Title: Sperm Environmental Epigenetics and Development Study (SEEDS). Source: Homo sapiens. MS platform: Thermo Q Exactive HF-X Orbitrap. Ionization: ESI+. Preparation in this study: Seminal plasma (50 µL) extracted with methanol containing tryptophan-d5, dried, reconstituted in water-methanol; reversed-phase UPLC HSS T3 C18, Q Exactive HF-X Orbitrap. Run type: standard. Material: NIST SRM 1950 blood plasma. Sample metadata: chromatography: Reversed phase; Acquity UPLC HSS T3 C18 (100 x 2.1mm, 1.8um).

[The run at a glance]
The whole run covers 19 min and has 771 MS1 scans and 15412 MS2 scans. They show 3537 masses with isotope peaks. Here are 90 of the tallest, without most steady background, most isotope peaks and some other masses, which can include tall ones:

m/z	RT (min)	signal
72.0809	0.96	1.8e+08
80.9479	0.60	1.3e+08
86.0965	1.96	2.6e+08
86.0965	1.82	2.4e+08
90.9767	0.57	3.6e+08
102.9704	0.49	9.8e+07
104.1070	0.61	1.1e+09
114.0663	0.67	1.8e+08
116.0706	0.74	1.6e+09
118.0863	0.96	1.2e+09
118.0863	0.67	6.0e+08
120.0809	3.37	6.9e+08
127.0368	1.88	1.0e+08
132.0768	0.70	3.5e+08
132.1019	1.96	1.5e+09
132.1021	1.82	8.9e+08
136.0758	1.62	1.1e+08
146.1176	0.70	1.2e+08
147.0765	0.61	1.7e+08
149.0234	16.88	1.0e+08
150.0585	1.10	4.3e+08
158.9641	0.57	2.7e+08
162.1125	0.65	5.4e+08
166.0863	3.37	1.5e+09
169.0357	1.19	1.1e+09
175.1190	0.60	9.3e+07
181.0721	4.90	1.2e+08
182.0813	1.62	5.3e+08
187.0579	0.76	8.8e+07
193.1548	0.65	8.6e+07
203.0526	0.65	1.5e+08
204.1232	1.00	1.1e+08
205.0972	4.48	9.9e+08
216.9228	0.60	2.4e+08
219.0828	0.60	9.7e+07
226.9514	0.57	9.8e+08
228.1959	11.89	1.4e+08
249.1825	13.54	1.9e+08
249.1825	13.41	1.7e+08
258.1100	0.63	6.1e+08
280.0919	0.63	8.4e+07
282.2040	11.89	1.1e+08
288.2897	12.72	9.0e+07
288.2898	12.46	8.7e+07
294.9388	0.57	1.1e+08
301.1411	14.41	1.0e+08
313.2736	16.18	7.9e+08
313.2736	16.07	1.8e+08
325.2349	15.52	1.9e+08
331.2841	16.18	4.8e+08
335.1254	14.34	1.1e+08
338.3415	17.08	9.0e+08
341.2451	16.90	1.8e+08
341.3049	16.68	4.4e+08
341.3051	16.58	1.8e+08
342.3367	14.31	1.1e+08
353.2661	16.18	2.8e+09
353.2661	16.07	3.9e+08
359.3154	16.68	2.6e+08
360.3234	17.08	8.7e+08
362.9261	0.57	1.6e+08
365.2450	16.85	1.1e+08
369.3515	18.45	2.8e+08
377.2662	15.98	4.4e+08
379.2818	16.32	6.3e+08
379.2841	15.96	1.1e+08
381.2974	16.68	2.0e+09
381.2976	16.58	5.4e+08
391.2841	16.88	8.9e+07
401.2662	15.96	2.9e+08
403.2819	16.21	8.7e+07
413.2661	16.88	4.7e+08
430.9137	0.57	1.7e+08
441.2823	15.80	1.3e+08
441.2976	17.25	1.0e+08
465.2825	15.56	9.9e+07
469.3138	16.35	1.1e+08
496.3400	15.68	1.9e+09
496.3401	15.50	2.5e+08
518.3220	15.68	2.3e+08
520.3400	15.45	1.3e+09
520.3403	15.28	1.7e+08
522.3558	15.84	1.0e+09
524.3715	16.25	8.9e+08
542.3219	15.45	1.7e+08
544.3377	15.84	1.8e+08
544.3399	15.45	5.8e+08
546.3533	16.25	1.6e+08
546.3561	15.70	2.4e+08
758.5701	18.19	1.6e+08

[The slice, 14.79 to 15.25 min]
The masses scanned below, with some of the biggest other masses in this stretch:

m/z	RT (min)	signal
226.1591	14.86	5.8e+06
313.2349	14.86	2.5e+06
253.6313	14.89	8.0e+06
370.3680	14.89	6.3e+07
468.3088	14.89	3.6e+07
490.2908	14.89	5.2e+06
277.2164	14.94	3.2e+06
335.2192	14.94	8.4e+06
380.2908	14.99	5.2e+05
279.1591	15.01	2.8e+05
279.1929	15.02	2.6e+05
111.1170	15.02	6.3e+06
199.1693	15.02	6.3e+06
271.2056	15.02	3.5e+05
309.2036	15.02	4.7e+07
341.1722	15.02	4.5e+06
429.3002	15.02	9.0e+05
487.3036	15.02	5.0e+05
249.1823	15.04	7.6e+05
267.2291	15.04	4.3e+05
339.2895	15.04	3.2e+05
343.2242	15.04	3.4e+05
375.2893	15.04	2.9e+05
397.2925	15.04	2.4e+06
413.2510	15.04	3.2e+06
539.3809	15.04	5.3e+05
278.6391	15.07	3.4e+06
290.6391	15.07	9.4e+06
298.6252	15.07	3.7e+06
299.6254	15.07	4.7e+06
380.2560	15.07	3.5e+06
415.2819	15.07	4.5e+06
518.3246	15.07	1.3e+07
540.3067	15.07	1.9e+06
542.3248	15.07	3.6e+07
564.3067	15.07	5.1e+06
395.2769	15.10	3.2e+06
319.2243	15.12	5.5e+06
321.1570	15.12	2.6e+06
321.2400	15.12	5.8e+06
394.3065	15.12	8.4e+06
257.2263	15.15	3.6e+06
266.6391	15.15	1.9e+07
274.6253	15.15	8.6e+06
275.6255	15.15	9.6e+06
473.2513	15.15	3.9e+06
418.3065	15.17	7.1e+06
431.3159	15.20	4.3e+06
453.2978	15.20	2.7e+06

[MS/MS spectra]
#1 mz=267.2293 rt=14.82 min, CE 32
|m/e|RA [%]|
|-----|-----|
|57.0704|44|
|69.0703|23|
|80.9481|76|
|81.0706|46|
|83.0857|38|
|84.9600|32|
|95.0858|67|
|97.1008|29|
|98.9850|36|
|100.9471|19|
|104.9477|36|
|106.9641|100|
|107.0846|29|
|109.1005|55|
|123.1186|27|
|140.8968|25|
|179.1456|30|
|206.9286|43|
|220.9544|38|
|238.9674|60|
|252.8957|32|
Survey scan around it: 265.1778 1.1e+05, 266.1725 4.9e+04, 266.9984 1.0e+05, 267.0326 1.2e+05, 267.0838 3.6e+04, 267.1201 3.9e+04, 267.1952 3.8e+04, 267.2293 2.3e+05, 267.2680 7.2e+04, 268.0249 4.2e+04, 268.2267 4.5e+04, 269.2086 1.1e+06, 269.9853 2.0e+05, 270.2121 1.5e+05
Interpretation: Fragments with one fitting formula: 57.0704 C4H9+. The spectrum may be mixed.

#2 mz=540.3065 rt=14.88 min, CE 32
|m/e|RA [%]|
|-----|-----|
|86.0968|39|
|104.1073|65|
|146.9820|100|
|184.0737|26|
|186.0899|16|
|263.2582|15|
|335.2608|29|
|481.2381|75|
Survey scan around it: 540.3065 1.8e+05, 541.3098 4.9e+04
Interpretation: A weak lead: LPC 18:3, C26H48NO7P, [M+Na]+. (p = 0.62).
Annotated peaks:
335.2608 C24H33N+•
146.9820 C2H5NaO4P+
104.1073 C5H14NO+
86.0968 C5H12N+

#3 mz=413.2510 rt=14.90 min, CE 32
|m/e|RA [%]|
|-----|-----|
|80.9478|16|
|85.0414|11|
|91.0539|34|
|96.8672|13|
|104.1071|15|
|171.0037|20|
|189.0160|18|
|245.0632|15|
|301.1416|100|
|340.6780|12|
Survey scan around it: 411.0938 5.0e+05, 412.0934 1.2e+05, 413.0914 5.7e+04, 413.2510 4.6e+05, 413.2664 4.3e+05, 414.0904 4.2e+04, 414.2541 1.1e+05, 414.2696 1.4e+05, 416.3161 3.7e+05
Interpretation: Fragments with one fitting formula: 104.1071 C5H14NO+, 91.0539 C7H7+. The spectrum may be mixed.

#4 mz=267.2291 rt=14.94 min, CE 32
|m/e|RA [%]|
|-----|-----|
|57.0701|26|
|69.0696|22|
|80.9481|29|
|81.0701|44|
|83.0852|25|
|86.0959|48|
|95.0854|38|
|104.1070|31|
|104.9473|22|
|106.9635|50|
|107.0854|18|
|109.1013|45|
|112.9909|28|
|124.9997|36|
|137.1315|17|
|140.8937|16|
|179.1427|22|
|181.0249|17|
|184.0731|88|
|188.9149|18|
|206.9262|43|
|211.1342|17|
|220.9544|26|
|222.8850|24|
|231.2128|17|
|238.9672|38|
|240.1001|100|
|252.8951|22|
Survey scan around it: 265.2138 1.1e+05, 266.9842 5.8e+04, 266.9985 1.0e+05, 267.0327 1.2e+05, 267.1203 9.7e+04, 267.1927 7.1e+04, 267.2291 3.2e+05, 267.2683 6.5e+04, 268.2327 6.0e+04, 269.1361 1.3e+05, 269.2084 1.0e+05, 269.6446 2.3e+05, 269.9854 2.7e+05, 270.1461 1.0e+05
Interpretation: Fragments with one fitting formula: 104.1070 C5H14NO+, 57.0701 C4H9+. The spectrum may be mixed.

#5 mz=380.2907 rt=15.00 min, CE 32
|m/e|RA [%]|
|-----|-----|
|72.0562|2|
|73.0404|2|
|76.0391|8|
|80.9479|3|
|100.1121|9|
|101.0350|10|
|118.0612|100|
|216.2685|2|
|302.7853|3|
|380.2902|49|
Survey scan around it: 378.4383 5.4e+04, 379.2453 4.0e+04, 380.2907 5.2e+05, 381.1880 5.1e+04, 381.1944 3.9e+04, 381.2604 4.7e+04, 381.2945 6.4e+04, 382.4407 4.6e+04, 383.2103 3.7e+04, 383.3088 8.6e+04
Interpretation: Likely formula C21H37N3O3 ([M+H]+, ion C21H38N3O3+). (p = 0.87).
Annotated peaks:
380.2902 C21H38N3O3+ (precursor)
118.0612 C3H8N3O2+
101.0350 C3H5N2O2+
100.1121 C6H14N+
76.0391 C2H6NO2+

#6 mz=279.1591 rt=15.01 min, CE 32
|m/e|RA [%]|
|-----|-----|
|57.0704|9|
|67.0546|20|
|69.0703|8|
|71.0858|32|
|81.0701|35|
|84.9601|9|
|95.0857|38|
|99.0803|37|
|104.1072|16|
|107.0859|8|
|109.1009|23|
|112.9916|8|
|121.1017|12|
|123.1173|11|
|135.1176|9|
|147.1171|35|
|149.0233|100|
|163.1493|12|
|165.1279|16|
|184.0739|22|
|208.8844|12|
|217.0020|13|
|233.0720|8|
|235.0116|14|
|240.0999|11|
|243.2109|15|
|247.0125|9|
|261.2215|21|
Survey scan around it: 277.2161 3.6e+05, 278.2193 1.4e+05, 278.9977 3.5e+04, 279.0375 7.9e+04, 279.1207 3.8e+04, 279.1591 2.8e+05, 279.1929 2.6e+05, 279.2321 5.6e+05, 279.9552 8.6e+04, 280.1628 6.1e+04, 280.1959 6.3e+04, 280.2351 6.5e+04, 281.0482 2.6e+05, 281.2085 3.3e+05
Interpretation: Composition C16H23O4+; not identified further. (p = 1.00).
Annotated peaks:
165.1279 C11H17O+
163.1493 C12H19+
149.0233 C8H5O3+
147.1171 C11H15+
135.1176 C10H15+
123.1173 C9H15+
121.1017 C9H13+
109.1009 C8H13+
107.0859 C8H11+
99.0803 C6H11O+
95.0857 C7H11+
81.0701 C6H9+
71.0858 C5H11+
69.0703 C5H9+
67.0546 C5H7+
57.0704 C4H9+

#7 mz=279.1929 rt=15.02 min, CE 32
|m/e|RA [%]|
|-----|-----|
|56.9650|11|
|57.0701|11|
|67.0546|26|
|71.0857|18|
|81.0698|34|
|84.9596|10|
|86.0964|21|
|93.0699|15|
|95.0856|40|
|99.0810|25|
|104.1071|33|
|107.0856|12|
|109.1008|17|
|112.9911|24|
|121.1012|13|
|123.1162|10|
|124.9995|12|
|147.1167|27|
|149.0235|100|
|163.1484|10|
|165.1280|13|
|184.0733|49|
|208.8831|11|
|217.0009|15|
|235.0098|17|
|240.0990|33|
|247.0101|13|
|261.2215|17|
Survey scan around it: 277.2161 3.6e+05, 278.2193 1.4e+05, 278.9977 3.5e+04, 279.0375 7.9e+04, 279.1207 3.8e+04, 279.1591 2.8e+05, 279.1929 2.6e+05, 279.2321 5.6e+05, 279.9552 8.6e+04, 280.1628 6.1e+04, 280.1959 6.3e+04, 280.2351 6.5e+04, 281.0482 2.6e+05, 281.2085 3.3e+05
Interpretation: Fragments with one fitting formula: 109.1008 C8H13+, 104.1071 C5H14NO+, 99.0810 C6H11O+, 95.0856 C7H11+, 86.0964 C5H12N+, 81.0698 C6H9+, 71.0857 C5H11+, 67.0546 C5H7+, 57.0701 C4H9+. The spectrum may be mixed.

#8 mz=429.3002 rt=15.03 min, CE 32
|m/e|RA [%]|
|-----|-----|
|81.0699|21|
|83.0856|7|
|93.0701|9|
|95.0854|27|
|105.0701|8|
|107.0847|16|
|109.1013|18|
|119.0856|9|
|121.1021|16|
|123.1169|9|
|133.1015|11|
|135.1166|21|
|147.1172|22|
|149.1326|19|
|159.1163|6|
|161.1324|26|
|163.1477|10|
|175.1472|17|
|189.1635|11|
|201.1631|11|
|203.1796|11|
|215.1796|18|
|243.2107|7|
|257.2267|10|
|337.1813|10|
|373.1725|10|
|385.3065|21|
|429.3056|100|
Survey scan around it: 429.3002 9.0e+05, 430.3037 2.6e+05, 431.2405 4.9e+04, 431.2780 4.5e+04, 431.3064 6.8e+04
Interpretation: Formula candidates: C27H41O4+ 0.57. Under C27H41O4+: assigned ions: 257.2267 C19H29+, 243.2107 C18H27+, 215.1796 C16H23+, 203.1796 C15H23+, 201.1631 C15H21+, 189.1635 C14H21+, 163.1477 C12H19+, 161.1324 C12H17+, 159.1163 C12H15+, 149.1326 C11H17+, 147.1172 C11H15+, 135.1166 C10H15+, 133.1015 C10H13+, 123.1169 C9H15+, 121.1021 C9H13+, 119.0856 C9H11+, 109.1013 C8H13+, 107.0847 C8H11+, 105.0701 C8H9+, 95.0854 C7H11+, 93.0701 C7H9+, 83.0856 C6H11+, 81.0699 C6H9+.

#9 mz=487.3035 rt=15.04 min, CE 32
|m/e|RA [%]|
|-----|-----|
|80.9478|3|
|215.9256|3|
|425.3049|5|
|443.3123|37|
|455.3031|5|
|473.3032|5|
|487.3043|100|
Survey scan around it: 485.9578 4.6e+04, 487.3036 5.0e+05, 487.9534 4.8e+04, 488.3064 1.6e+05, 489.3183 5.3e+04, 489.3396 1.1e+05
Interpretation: Likely formula C27H44O6 ([M+Na]+, ion C27H44NaO6+). (p = 0.89).
Annotated peaks:
487.3043 C27H44NaO6+ (precursor)
443.3123 C26H44NaO4+ loss of CO2

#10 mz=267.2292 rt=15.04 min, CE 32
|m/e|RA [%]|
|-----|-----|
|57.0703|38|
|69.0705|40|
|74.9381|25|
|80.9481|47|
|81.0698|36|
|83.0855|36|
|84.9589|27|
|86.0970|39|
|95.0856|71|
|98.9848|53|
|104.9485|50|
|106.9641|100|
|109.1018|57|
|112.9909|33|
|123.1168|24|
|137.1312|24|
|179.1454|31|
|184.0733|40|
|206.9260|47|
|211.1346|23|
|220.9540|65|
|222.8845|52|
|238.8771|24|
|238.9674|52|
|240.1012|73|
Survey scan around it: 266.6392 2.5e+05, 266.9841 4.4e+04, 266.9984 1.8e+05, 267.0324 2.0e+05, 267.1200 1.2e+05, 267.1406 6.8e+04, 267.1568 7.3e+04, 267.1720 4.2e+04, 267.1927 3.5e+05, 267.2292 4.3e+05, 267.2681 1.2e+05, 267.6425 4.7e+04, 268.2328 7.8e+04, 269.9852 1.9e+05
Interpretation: Fragments with one fitting formula: 57.0703 C4H9+. The spectrum may be mixed.

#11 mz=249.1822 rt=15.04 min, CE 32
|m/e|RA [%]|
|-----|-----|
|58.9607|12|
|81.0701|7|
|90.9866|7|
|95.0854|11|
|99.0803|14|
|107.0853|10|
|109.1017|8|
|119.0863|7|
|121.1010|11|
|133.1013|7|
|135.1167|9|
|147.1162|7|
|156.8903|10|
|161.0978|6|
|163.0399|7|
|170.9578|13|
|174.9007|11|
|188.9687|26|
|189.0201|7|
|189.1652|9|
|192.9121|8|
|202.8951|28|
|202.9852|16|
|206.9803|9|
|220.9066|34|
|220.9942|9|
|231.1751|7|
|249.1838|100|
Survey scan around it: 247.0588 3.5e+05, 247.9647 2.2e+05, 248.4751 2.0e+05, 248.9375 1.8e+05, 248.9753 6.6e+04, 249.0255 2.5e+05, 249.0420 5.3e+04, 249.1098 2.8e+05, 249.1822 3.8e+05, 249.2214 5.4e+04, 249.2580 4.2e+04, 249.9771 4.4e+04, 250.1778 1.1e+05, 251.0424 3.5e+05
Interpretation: Reads as inorganic or metal-containing ion. (p = 0.80) The spectrum may be mixed.

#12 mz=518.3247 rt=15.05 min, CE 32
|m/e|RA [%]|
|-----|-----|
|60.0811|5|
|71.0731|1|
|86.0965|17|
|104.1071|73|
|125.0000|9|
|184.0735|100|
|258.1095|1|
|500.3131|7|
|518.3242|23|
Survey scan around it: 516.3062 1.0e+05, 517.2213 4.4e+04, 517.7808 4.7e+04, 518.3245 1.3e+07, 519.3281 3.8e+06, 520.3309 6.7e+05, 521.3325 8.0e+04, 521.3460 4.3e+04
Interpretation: Appears at about the same time as scan 2, and together they fit one molecule, C26H48NO7P, as [M+Na]+ there and [M+H]+ here. lysophosphatidylcholine; LPC 18:3; C26H48NO7P; [M+H]+.
Annotated peaks:
518.3242 C26H49NO7P+ (precursor)
500.3131 C26H47NO6P+ loss of H2O
184.0735 C5H15NO4P+
125.0000 C2H6O4P+
104.1071 C5H14NO+
86.0965 C5H12N+
60.0811 C3H10N+

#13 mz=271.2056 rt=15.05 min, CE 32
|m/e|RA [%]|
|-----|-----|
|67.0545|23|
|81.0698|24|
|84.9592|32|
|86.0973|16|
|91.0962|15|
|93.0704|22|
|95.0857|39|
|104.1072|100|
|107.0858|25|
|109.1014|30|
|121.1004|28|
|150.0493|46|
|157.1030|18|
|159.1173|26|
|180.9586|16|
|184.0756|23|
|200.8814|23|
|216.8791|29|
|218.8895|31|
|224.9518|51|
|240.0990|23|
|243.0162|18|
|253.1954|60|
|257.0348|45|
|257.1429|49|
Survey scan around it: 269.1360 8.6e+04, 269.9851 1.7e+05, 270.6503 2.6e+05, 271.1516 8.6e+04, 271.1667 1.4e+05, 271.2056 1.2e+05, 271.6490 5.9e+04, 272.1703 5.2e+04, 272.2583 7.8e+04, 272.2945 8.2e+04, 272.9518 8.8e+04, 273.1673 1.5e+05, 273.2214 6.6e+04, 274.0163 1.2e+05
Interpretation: Losses from the precursor: H2O to 253.1954. Fragments with one fitting formula: 159.1173 C12H15+, 109.1014 C8H13+, 107.0858 C8H11+, 95.0857 C7H11+, 93.0704 C7H9+, 81.0698 C6H9+, 67.0545 C5H7+. The spectrum may be mixed.

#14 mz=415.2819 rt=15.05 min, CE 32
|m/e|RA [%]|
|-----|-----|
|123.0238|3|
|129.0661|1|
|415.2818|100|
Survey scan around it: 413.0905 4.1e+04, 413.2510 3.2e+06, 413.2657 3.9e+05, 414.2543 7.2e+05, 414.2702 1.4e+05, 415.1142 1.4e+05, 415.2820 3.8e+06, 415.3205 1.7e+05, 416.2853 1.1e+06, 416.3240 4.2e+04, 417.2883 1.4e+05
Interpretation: Likely ChenoDeoxyCholic acid, CC(CCC(=O)O)C1CCC2C3C(O)CC4CC(O)CCC4(C)C3CCC12C or a close isomer (C24H40O4, [M+Na]+). (p = 0.84) Class: Steroids and steroid derivatives. This ion alone may not settle the call.

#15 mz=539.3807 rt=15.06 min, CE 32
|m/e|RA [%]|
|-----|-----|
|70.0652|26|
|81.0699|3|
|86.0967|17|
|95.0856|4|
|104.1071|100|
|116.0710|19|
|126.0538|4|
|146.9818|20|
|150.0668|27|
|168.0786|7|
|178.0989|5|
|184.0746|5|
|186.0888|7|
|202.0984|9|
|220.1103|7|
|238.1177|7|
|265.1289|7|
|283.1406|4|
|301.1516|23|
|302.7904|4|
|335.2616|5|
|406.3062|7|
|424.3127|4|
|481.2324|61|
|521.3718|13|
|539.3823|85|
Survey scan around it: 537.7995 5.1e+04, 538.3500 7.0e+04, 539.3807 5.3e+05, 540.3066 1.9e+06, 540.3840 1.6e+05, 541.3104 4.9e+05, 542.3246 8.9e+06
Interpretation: Losses from the precursor: H2O to 521.3718. Fragments with one fitting formula: 116.0710 C5H10NO2+, 104.1071 C5H14NO+, 86.0967 C5H12N+, 70.0652 C4H8N+.

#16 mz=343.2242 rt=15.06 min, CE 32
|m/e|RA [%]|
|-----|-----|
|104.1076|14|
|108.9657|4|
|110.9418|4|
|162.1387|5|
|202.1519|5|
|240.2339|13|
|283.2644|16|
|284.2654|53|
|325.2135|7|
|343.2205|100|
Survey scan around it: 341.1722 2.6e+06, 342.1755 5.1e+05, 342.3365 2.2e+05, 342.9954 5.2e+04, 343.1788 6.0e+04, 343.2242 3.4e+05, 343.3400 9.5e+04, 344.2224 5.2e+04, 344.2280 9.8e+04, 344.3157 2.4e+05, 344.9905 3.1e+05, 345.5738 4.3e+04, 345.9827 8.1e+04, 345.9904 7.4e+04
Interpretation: Losses from the precursor: H2O to 325.2135. Fragments with one fitting formula: 104.1076 C5H14NO+.

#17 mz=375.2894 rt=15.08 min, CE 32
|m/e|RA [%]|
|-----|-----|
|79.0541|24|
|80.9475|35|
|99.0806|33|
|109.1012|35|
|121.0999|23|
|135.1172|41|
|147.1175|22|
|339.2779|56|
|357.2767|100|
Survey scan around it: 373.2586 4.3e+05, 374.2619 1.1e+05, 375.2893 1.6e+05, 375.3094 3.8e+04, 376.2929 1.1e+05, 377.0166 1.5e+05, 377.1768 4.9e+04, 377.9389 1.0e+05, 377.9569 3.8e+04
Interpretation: Fragments with one fitting formula: 147.1175 C11H15+, 135.1172 C10H15+, 109.1012 C8H13+, 99.0806 C6H11O+, 79.0541 C6H7+.

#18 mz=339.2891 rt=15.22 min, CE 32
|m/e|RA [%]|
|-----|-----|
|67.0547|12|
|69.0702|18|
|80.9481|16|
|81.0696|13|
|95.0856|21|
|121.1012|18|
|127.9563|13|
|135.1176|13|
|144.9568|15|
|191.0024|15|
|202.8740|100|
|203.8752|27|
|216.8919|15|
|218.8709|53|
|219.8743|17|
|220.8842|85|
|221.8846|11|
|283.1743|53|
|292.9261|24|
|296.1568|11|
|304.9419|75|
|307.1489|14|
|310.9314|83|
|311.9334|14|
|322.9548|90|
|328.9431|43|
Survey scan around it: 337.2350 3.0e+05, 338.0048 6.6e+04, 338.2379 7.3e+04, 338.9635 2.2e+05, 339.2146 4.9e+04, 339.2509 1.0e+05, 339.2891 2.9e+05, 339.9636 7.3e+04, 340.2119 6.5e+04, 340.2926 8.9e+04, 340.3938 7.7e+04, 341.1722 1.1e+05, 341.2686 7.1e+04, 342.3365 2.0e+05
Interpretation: Ion formula probably C21H39O3+. This ion alone may not settle the call. Much of the strong signal is not assigned to this ion. The spectrum may be mixed.

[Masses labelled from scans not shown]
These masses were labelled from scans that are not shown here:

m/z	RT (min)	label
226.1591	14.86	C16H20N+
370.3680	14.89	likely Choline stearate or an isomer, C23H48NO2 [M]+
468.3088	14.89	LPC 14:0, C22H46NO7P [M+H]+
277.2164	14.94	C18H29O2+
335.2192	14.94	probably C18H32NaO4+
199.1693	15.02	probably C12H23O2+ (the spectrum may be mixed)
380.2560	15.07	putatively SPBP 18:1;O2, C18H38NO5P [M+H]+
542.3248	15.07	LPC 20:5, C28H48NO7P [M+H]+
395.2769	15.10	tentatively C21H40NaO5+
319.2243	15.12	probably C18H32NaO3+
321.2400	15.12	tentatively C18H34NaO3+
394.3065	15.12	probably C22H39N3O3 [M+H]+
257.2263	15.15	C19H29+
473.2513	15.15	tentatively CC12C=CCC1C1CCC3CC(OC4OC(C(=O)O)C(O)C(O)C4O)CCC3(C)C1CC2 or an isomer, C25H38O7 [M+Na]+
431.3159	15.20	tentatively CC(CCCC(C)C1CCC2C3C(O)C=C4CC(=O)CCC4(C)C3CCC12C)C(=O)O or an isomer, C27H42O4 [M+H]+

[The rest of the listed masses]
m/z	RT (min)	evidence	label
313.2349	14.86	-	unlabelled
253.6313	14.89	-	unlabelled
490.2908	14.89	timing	probably [M+Na]+ of the molecule that gives 468.3088 (LPC 14:0)
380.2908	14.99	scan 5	probably C21H37N3O3 [M+H]+
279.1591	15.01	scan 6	C16H23O4+
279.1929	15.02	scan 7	unlabelled
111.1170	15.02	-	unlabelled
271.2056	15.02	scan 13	unlabelled
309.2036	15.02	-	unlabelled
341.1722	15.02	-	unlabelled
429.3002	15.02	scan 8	unlabelled
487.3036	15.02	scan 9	probably C27H44O6 [M+Na]+
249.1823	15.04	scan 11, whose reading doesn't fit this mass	unlabelled
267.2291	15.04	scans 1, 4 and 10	unlabelled
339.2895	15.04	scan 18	tentatively C21H39O3+ (the spectrum may be mixed)
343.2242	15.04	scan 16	unlabelled
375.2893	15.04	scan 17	unlabelled
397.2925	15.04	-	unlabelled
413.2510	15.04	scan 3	unlabelled
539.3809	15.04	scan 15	unlabelled
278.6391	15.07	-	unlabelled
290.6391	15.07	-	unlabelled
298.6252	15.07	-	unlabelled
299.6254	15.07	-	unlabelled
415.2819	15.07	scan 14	likely ChenoDeoxyCholic acid or an isomer, C24H40O4 [M+Na]+
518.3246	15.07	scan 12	LPC 18:3, C26H48NO7P [M+H]+
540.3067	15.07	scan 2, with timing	probably [M+Na]+ of the molecule that gives 518.3246 (LPC 18:3)
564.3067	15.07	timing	probably [M+Na]+ of the molecule that gives 542.3248 (LPC 20:5)
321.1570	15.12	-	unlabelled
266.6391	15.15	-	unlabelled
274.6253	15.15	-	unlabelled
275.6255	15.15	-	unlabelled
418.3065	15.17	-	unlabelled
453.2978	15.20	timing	probably [M+Na]+ of the molecule that gives 431.3159 (C27H42O4)

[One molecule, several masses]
- At 14.89 min, 2 masses probably come from one molecule, LPC 14:0 (C22H46NO7P): 468.3088 [M+H]+ and 490.2908 [M+Na]+.
- At 15.07 min, 2 masses probably come from one molecule, LPC 18:3 (C26H48NO7P): 518.3246 [M+H]+ and 540.3067 [M+Na]+.
- At 15.07 min, 2 masses probably come from one molecule, LPC 20:5 (C28H48NO7P): 542.3248 [M+H]+ and 564.3067 [M+Na]+.
- At 15.20 min, 2 masses probably come from one molecule, tentatively CC(CCCC(C)C1CCC2C3C(O)C=C4CC(=O)CCC4(C)C3CCC12C)C(=O)O or an isomer (C27H42O4): 431.3159 [M+H]+ and 453.2978 [M+Na]+.